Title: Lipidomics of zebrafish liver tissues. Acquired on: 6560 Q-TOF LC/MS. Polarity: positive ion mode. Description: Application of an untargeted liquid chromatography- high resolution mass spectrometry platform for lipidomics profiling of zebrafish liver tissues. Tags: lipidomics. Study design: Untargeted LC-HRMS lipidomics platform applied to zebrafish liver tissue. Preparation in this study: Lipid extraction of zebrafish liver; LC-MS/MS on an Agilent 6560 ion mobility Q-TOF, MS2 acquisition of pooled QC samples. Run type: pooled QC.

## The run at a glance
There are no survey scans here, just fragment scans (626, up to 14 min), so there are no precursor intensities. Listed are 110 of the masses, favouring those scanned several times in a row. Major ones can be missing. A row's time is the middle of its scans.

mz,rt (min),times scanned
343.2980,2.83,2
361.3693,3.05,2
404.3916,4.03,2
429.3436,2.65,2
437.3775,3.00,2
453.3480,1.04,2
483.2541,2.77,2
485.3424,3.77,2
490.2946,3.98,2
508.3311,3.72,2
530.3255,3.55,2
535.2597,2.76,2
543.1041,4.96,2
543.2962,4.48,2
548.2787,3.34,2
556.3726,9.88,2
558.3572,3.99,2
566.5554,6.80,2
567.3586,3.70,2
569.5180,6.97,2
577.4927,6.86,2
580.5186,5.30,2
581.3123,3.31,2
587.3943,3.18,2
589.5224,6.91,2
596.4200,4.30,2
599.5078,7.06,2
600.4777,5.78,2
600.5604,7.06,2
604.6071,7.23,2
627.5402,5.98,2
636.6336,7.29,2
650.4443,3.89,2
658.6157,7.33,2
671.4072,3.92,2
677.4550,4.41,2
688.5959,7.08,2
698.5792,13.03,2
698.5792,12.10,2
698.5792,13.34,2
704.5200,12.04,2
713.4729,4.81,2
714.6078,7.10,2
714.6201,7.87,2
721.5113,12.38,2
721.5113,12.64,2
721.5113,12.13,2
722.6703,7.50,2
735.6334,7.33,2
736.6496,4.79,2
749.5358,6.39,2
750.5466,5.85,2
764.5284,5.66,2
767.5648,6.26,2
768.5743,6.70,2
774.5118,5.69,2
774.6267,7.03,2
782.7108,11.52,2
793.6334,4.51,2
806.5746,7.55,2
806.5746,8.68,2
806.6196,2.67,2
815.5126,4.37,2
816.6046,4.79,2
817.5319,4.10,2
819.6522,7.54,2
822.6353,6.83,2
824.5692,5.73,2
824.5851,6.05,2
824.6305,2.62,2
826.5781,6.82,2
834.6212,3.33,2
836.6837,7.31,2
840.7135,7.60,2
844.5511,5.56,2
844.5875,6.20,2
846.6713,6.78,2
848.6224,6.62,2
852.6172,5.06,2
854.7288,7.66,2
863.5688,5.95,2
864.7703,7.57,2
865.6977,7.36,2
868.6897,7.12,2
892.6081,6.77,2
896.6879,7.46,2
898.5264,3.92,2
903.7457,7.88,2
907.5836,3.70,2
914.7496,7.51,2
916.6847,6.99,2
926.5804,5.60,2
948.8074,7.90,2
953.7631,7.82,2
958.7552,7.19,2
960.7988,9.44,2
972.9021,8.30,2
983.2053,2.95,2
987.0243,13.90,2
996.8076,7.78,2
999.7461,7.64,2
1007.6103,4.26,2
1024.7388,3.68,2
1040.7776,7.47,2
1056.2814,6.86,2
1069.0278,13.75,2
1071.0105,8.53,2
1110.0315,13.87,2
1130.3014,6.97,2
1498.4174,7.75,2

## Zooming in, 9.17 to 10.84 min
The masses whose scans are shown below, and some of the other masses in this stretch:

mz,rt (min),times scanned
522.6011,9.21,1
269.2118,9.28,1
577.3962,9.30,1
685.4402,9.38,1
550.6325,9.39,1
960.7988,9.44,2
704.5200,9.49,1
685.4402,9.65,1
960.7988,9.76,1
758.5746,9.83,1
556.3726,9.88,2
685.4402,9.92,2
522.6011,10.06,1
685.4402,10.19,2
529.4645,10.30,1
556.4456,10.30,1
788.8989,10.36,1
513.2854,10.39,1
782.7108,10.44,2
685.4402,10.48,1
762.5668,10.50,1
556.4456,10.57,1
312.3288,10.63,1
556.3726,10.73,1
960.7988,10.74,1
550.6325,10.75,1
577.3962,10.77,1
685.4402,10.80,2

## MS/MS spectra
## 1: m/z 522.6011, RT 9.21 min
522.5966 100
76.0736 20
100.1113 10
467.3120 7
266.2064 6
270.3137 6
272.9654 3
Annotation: Tentative composition C36H76N+.

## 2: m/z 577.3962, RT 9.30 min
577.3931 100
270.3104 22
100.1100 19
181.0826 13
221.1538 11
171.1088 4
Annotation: Ion formula C28H58NaO10+; adduct and structure open. This ion alone may not settle the call.

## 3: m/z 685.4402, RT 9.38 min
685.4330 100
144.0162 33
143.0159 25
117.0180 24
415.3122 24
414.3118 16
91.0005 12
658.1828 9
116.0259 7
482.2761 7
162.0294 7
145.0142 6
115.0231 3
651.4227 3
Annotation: Ion formula C42H63NaO4P+; adduct and structure open. This ion alone may not settle the call.

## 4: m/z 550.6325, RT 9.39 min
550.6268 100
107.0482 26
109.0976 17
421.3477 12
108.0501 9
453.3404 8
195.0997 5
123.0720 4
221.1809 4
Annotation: Tentative composition C38H80N+.

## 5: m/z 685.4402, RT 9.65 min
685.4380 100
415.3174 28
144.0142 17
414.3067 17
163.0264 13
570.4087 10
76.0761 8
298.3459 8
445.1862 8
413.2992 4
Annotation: Ion formula C42H63NaO4P+; adduct and structure open. This ion alone may not settle the call.

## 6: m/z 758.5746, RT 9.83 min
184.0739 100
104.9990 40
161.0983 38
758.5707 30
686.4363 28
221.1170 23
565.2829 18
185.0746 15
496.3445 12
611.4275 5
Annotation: phosphatidylcholine; PC 34:2; C42H80NO8P; [M+H]+.
Peaks:
  758.5707 C42H81NO8P+ precursor
  221.1170 C13H17O3+
  184.0739 C5H15NO4P+

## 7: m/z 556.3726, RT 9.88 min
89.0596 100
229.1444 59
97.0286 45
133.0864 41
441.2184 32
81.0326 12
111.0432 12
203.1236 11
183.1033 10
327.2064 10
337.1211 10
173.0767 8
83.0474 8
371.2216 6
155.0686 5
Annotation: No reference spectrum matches. Formula: undetermined. Small ions: 133.0864 C6H13O3+, 89.0596 C4H9O2+. Possible markers: 133.0864 (polyethylene glycol unit), 89.0596 (polyethylene glycol unit).

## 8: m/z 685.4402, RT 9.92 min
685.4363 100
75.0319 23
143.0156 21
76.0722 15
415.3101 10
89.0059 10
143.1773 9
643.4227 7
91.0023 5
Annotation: Ion formula C42H63NaO4P+; adduct and structure open. This ion alone may not settle the call.

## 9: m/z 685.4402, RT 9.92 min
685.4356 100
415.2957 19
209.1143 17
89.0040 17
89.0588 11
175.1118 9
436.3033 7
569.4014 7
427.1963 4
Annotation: Tentative composition C42H63NaO4P+. This ion alone may not settle the call.

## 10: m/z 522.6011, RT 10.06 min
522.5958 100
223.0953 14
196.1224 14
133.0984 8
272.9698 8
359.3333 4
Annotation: Ion formula C36H76N+; adduct and structure open.

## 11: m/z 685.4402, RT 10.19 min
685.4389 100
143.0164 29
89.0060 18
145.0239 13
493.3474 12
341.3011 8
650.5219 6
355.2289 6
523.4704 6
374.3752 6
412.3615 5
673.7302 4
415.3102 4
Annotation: Ion formula C42H63NaO4P+; adduct and structure open. This ion alone may not settle the call.

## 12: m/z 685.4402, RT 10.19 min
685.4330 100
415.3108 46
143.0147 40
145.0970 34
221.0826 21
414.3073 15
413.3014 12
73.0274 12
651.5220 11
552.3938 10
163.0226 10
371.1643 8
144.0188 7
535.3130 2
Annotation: Tentative composition C42H63NaO4P+. This ion alone may not settle the call.

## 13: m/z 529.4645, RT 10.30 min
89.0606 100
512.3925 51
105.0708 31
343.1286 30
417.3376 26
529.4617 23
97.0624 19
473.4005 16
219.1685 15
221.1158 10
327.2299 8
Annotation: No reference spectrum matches. Formula: undetermined. Small ions: 105.0708 C8H9+, 89.0606 C4H9O2+. Possible markers: 89.0606 (polyethylene glycol unit).

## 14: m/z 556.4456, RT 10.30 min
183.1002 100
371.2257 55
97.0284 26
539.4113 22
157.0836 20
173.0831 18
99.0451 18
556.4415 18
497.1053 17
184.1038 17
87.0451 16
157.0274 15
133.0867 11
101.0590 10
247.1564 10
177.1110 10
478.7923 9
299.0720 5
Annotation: Likely Octaethylene glycol monododecyl ether, CCCCCCCCCCCCOCCOCCOCCOCCOCCOCCOCCOCCO or a close isomer (C28H58O9, [M+NH4]+).
Peaks:
  556.4415 C28H62NO9+ precursor
  539.4113 C28H59O9+ (NH3 lost)
  371.2257 C16H35O9+
  183.1002 C10H15O3+
  177.1110 C8H17O4+
  173.0831 C11H11NO+•
  133.0867 C6H13O3+
  101.0590 C5H9O2+
  97.0284 C5H5O2+

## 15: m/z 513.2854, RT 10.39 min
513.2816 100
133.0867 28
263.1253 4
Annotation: C28H42NaO7+; most likely C28H42O7 as [M+Na]+. No structure assigned. This ion alone may not settle the call.
Peaks:
  513.2816 C28H42NaO7+ precursor
  263.1253 C13H20NaO4+

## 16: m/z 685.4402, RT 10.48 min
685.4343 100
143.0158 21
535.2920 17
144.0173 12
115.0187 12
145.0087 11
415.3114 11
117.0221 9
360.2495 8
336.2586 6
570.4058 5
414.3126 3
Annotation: Ion formula C42H63NaO4P+; adduct and structure open. This ion alone may not settle the call.

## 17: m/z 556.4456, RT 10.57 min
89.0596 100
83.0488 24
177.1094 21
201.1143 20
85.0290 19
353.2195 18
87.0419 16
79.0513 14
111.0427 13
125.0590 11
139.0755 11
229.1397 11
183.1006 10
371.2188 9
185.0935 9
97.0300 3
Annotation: Tentative composition C28H62NO9+.
Peaks:
  201.1143 C13H15NO+•
  183.1006 C10H15O3+
  139.0755 C8H11O2+
  125.0590 C7H9O2+
  89.0596 C4H9O2+
  85.0290 C4H5O2+
  83.0488 C5H7O+
Possible structures for C28H58O9 [M+NH4]+ (probability):
  Octaethylene glycol monododecyl ether, CCCCCCCCCCCCOCCOCCOCCOCCOCCOCCOCCOCCO 0.41
  something else 0.59

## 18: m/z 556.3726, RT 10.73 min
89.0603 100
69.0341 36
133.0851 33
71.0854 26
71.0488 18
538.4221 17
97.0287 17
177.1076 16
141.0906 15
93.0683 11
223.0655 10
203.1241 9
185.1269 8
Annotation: Tentative composition C26H54NO11+. The call may need more than this one scan.
Peaks:
  141.0906 C8H13O2+
  133.0851 C6H13O3+
  97.0287 C5H5O2+
  89.0603 C4H9O2+
  71.0854 C5H11+
  71.0488 C4H7O+
  69.0341 C4H5O+
Possible structures for C26H50O11 [M+NH4]+ (probability):
  CCCCCCCCCC(=O)OCCOCCOCCOCCOCCOCCOCCOCC(=O)O 0.24
  something else 0.76

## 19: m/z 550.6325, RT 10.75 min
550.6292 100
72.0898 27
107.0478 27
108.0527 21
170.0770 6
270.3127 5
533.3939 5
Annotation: Ion formula C38H80N+; adduct and structure open.

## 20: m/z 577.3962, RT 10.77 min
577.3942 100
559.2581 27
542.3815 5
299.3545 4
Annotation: Ion formula C28H58NaO10+; adduct and structure open. This ion alone may not settle the call.

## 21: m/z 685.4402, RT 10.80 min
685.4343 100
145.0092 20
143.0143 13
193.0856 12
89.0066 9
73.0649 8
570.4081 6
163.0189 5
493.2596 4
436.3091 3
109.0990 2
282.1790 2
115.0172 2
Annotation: Ion formula C42H63NaO4P+; adduct and structure open. This ion alone may not settle the call.

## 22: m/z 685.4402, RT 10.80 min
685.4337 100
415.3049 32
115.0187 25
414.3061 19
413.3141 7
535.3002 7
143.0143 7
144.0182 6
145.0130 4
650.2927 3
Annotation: Ion formula C42H63NaO4P+; adduct and structure open. This ion alone may not settle the call.
Peaks:
  685.4337 C42H63NaO4P+ precursor
  535.3002 C33H44O4P+
  413.3141 C22H47NaO3P+

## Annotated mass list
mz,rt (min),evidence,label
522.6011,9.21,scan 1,tentatively C36H76N+
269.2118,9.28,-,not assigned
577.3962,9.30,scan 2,probably C28H58NaO10+
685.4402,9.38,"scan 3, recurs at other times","probably C42H63NaO4P+ (perhaps background, or a peak's tail)"
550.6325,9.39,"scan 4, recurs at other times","tentatively C38H80N+ (perhaps background, or a peak's tail)"
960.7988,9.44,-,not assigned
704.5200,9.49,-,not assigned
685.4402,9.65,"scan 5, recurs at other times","probably C42H63NaO4P+ (perhaps background, or a peak's tail)"
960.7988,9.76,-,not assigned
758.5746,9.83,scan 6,"PC 34:2, C42H80NO8P [M+H]+"
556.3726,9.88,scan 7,not assigned
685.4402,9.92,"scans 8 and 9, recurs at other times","probably C42H63NaO4P+ (perhaps background, or a peak's tail)"
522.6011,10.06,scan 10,probably C36H76N+
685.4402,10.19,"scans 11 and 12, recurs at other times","probably C42H63NaO4P+ (perhaps background, or a peak's tail)"
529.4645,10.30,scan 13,not assigned
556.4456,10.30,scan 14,"likely Octaethylene glycol monododecyl ether or an isomer, C28H58O9 [M+NH4]+, usually a lab contaminant"
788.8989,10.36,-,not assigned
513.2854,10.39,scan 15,probably C28H42O7 [M+Na]+
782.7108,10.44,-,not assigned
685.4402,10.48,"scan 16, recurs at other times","probably C42H63NaO4P+ (perhaps background, or a peak's tail)"
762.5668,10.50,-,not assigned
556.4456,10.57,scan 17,tentatively C28H62NO9+
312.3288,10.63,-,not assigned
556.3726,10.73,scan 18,tentatively C26H54NO11+
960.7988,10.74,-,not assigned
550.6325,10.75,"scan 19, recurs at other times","probably C38H80N+ (perhaps background, or a peak's tail)"
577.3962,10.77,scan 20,probably C28H58NaO10+
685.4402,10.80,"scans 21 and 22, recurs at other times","probably C42H63NaO4P+ (perhaps background, or a peak's tail)"